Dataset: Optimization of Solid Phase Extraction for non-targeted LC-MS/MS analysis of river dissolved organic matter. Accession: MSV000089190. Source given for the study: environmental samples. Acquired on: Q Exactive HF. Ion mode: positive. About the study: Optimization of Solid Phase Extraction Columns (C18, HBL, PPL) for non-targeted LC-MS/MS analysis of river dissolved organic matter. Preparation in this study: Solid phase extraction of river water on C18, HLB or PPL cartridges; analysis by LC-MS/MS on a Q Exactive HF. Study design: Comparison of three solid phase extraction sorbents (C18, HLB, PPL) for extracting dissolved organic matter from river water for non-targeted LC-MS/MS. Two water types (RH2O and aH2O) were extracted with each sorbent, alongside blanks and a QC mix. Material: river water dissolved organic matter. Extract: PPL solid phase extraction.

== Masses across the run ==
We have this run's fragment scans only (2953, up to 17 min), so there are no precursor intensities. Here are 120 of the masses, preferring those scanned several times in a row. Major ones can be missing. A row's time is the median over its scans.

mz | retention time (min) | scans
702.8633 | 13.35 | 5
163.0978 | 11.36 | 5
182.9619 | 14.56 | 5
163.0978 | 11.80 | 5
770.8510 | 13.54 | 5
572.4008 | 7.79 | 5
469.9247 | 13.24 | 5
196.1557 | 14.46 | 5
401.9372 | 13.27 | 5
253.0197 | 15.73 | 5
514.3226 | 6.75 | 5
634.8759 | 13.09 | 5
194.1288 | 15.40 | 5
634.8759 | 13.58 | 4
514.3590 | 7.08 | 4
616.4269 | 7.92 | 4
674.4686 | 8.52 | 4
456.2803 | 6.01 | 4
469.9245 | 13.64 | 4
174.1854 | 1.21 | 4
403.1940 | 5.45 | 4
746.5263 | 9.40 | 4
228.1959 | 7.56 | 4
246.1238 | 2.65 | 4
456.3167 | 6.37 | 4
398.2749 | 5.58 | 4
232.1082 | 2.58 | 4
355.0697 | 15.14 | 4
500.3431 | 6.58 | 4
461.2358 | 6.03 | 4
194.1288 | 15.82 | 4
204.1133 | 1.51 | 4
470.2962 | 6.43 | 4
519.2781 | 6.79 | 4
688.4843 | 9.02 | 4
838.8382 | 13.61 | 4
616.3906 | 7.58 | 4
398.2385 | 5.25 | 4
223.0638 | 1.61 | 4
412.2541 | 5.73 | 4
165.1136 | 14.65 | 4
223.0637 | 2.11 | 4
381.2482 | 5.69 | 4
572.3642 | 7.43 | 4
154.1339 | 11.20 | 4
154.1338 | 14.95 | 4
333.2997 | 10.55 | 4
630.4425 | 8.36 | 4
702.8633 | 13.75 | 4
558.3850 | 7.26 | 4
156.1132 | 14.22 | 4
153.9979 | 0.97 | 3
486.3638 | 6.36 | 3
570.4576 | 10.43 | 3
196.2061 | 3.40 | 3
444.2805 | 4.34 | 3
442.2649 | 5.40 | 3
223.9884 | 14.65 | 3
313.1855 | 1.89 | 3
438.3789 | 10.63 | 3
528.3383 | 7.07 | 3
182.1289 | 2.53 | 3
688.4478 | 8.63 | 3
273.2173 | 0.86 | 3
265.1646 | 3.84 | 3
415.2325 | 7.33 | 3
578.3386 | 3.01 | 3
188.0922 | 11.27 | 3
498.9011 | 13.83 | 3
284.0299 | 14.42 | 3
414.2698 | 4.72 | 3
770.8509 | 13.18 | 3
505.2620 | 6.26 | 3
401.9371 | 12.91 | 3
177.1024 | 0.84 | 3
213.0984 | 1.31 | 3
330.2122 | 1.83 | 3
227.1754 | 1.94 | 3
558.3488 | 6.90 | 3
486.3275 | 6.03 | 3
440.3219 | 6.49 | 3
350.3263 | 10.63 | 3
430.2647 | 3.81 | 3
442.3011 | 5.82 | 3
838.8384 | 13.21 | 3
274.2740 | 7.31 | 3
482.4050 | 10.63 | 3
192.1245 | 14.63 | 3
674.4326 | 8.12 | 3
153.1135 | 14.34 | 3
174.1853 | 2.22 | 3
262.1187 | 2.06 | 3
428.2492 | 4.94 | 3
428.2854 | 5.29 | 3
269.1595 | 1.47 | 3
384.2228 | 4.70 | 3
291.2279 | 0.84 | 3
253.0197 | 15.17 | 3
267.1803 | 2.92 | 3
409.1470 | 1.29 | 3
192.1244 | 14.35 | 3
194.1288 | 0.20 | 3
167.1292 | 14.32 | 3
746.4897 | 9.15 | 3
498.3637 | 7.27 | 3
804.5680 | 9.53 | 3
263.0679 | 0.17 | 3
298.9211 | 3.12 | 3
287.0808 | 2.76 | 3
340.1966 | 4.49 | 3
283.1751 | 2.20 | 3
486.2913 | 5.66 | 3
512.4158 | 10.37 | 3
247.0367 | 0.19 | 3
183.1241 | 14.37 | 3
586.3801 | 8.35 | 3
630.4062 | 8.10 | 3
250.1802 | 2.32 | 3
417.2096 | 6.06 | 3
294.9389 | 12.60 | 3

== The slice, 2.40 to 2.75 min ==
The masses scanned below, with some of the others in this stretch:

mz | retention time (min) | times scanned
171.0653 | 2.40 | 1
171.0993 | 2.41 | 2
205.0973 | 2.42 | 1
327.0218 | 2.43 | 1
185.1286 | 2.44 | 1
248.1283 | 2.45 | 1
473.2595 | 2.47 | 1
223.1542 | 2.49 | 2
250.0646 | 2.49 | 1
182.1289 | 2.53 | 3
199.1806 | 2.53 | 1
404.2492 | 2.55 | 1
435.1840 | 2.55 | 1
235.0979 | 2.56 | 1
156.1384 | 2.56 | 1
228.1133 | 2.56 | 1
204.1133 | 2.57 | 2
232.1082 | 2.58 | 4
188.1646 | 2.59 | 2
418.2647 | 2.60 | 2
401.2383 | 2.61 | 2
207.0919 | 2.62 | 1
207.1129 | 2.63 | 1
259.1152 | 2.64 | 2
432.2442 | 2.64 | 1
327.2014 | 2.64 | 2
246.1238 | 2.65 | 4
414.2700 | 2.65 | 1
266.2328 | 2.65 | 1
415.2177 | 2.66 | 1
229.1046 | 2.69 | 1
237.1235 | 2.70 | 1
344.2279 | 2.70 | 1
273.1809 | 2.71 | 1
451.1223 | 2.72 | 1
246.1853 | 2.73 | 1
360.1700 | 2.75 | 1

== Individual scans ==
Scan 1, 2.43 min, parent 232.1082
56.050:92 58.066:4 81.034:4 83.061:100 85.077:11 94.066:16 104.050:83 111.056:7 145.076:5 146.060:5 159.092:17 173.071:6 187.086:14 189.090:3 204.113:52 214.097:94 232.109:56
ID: Neutral losses: H2O (water) to 214.097, CO (carbon monoxide) to 204.113. C12H13N3O2, seen as [M+H]+. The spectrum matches 4-Formylaminoantipyrine, Cc1c(NC=O)c(=O)n(-c2ccccc2)n1C (MSI level 2). Compound class: Azoles.

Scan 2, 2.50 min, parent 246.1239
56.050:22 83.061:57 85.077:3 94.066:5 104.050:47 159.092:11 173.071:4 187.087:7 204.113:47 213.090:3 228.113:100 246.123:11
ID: Assigned product ions: 228.113 C13H14N3O+, 204.113 C11H14N3O+, 159.092 C10H11N2+, 104.050 C7H6N+, 83.061 C4H7N2+, 56.050 C3H6N+. [M+H]+ of 4-Acetamidoantipyrine (C13H15N3O2); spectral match. n1(C)c(C)c(NC(C)=O)c(=O)n1-c1ccccc1. Class: Organoheterocyclic compounds > Azoles.

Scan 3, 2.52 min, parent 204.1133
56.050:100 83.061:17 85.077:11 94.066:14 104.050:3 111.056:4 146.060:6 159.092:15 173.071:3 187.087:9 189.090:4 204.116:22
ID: Assigned ions: 159.092 C10H11N2+, 83.061 C4H7N2+, 56.050 C3H6N+. C11H13N3O, seen as [M+H]+. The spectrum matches 4-Aminoantipyrine, Cc1c(N)c(=O)n(-c2ccccc2)n1C (MSI level 2). Belongs to Azoles.

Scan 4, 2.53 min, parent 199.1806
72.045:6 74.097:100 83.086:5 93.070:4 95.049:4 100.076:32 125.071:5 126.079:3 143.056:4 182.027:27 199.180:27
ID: Fragments: 100.076 C5H10NO+, 74.097 C4H12N+. Ion C11H23N2O+, likely [M+H]+ of C11H22N2O; structure open. Class: Organic carbonic acids and derivatives.
Structure candidates for C11H22N2O [M+H]+, most likely first: 3-cyclohexyl-1,1-diethylurea, CCN(CC)C(=O)NC1CCCCC1 20%; other 80%

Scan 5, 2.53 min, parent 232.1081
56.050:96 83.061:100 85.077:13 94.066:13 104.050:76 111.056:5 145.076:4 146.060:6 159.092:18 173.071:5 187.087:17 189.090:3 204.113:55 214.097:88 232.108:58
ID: Fragments: 214.097 C12H12N3O+, 104.050 C7H6N+, 83.061 C4H7N2+, 56.050 C3H6N+. Putatively 4-Formylaminoantipyrine (C12H13N3O2, [M+H]+): N(C=O)c1c(C)n(C)n(-c2ccccc2)c1=O. Compound class: Organoheterocyclic compounds > Azoles.

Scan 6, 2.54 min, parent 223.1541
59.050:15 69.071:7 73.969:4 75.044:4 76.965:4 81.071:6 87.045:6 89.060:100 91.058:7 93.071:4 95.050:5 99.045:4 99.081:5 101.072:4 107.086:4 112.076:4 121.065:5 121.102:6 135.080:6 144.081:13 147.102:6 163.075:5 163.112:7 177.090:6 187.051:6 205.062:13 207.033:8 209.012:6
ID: Fragment formulas: 121.102 C9H13+, 89.060 C4H9O2+, 87.045 C4H7O2+, 81.071 C6H9+, 69.071 C5H9+, 59.050 C3H7O+. Ion C10H23O5+, likely [M+H]+ of C10H22O5; structure open.

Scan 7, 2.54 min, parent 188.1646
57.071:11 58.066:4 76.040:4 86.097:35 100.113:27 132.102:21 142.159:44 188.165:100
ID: Ion C10H22NO2+, likely [M+H]+ of C10H21NO2; structure open. Class: Carboxylic acids and derivatives.
Structure candidates for C10H21NO2 [M+H]+, most likely first: 2-(dibutylamino)acetic acid, CCCCN(CCCC)CC(=O)O 36%; other 64%

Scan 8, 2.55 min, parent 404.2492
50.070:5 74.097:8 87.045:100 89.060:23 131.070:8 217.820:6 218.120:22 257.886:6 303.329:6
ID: Ion C16H38NO10+, likely [M+NH4]+ of C16H34O10; structure open. This scan alone may not settle the call.

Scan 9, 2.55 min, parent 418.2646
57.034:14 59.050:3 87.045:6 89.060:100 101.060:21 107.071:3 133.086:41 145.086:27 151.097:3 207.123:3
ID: Assigned ions: 145.086 C7H13O3+, 133.086 C6H13O3+, 89.060 C4H9O2+. Ion C17H40NO10+, likely [M+NH4]+ of C17H36O10; structure open. Class: Glycerolipids.
Structure candidates for C17H36O10 [M+NH4]+, most likely first: OCCOCCOCCOCCOCCOCC(O)COCCOCCO (in silico) 8%; OCCOCCOCCOCCOCC(O)COCCOCCOCCO (in silico) 7%; other 85%

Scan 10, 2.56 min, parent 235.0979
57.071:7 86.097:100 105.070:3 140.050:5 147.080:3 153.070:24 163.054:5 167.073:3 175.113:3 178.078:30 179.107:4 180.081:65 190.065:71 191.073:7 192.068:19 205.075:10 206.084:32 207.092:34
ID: Assigned ions: 180.081 C13H10N+, 153.070 C12H9+. Ion C14H11N4+, likely [M+H]+ of C14H10N4; structure open.

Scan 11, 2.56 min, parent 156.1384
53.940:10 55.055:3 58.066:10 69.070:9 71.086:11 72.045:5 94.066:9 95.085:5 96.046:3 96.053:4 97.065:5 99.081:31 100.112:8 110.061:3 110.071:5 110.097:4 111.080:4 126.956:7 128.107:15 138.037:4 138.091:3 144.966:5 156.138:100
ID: Fragments: 128.107 C7H14NO+, 99.081 C6H11O+, 71.086 C5H11+, 58.066 C3H8N+. Ion C9H18NO+, likely [M+H]+ of C9H17NO; structure open.

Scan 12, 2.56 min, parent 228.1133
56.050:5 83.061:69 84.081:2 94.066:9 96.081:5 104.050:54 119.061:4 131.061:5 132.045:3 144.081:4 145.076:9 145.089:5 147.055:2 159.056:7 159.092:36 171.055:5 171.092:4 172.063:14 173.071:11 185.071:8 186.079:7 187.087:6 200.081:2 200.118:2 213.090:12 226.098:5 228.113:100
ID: Assigned product ions: 173.071 C10H9N2O+, 159.092 C10H11N2+, 145.076 C9H9N2+, 104.050 C7H6N+, 94.066 C6H8N+, 83.061 C4H7N2+. Composition C13H14N3O+; not identified further.

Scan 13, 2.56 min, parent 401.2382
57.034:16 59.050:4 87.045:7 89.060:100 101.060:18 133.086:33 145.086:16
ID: Appears at about the same time as scan 9, and together they fit one molecule, C17H36O10, as [M+NH4]+ there and [M+H]+ here. The ion is then C17H37O10+.
Structure candidates for C17H36O10 [M+H]+, most likely first: OCCOCCOCCOCCOCC(O)COCCOCCOCCO (in silico) 8%; OCCOCCOCCOCCOCC(CO)OCCOCCOCCO (in silico) 3%; other 89%

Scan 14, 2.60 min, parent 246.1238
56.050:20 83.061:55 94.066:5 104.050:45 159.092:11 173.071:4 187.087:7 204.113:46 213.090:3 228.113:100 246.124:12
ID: Neutral losses: H2O (water) to 228.113. Level 2: 4-Acetamidoantipyrine | C13H15N3O2 | [M+H]+ | CC(=O)Nc1c(C)n(C)n(-c2ccccc2)c1=O. Compound class: Azoles.

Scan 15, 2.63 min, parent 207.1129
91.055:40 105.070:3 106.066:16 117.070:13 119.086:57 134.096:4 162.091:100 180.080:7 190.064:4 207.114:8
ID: Level 2: Phenylethylmalonamide | C11H14N2O2 | [M+H]+ | CCC(C(N)=O)(C(N)=O)c1ccccc1. Class: Benzene and substituted derivatives.

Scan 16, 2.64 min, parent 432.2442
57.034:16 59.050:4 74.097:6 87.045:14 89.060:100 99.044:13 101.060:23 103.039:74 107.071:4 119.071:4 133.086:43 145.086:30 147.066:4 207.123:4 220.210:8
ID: Assigned product ions: 103.039 C4H7O3+, 89.060 C4H9O2+. Ion C17H38NO11+, likely [M+NH4]+ of C17H34O11; structure open.

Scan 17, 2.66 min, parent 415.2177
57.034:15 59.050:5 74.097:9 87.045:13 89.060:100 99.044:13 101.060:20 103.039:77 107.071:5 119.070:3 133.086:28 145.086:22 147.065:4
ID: Elutes with scan 16, and the two masses fit one molecule, C17H34O11, as [M+NH4]+ there and [M+H]+ here. So this ion is probably C17H35O11+.

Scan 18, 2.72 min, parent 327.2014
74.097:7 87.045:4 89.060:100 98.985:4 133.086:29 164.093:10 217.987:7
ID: Peaks explained: 133.086 C6H13O3+, 89.060 C4H9O2+, 87.045 C4H7O2+. C14H30O8, seen as [M+H]+; assigned to heptaethylene glycol, OCCOCCOCCOCCOCCOCCOCCO. Class: Organooxygen compounds.
Structure candidates for C14H30O8 [M+H]+, most likely first: heptaethylene glycol, OCCOCCOCCOCCOCCOCCOCCO 95%; other 5%

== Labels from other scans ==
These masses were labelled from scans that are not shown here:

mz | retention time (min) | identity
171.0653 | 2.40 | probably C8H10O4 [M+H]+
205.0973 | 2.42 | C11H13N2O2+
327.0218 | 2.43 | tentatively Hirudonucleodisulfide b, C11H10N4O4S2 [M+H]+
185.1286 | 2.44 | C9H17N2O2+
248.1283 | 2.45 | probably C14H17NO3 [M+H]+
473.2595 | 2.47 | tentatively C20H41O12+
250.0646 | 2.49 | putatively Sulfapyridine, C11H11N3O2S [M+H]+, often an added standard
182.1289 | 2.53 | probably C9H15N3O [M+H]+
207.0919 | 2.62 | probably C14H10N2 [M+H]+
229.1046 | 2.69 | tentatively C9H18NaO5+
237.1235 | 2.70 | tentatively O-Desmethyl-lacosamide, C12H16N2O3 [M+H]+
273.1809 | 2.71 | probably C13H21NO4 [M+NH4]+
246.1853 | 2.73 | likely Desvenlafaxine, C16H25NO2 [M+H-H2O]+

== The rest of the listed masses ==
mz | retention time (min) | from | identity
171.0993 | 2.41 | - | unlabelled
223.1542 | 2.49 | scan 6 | probably C10H22O5 [M+H]+
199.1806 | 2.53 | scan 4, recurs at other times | probably C11H22N2O [M+H]+ (perhaps background, or a peak's tail)
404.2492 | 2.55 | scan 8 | probably C16H34O10 [M+NH4]+
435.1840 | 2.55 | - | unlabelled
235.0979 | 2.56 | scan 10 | probably C14H10N4 [M+H]+
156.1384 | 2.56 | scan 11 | probably C9H17NO [M+H]+
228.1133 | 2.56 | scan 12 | C13H14N3O+
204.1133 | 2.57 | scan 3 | putatively 4-Aminoantipyrine, C11H13N3O [M+H]+
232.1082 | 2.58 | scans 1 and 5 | putatively 4-Formylaminoantipyrine, C12H13N3O2 [M+H]+
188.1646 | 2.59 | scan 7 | probably C10H21NO2 [M+H]+
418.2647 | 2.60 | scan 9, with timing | probably [M+NH4]+ of the molecule that gives 401.2383 (C17H36O10), in a PEG-type series, so probably a contaminant
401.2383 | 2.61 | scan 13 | probably C17H36O10 [M+H]+, in a PEG-type series, so probably a contaminant
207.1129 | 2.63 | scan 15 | putatively Phenylethylmalonamide, C11H14N2O2 [M+H]+
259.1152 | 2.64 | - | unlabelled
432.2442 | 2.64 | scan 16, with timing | probably [M+NH4]+ of the molecule that gives 415.2177 (C17H34O11)
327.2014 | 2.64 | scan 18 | heptaethylene glycol, C14H30O8 [M+H]+, usually a lab contaminant
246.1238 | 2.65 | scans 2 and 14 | putatively 4-Acetamidoantipyrine, C13H15N3O2 [M+H]+
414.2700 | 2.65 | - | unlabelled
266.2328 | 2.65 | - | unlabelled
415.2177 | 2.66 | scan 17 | probably C17H34O11 [M+H]+
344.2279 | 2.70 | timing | probably [M+NH4]+ of the molecule that gives 327.2014 (heptaethylene glycol), usually a lab contaminant
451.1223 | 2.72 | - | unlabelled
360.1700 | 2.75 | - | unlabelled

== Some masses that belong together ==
- At 2.61 min, 2 masses probably come from one molecule, C17H36O10, in a PEG-type series, so probably a contaminant: 401.2383 [M+H]+ and 418.2647 [M+NH4]+.
- At 2.64 min, 2 masses probably come from one molecule, heptaethylene glycol (C14H30O8), usually a lab contaminant: 327.2014 [M+H]+ and 344.2279 [M+NH4]+.
- At 2.66 min, 2 masses probably come from one molecule, C17H34O11: 415.2177 [M+H]+ and 432.2442 [M+NH4]+.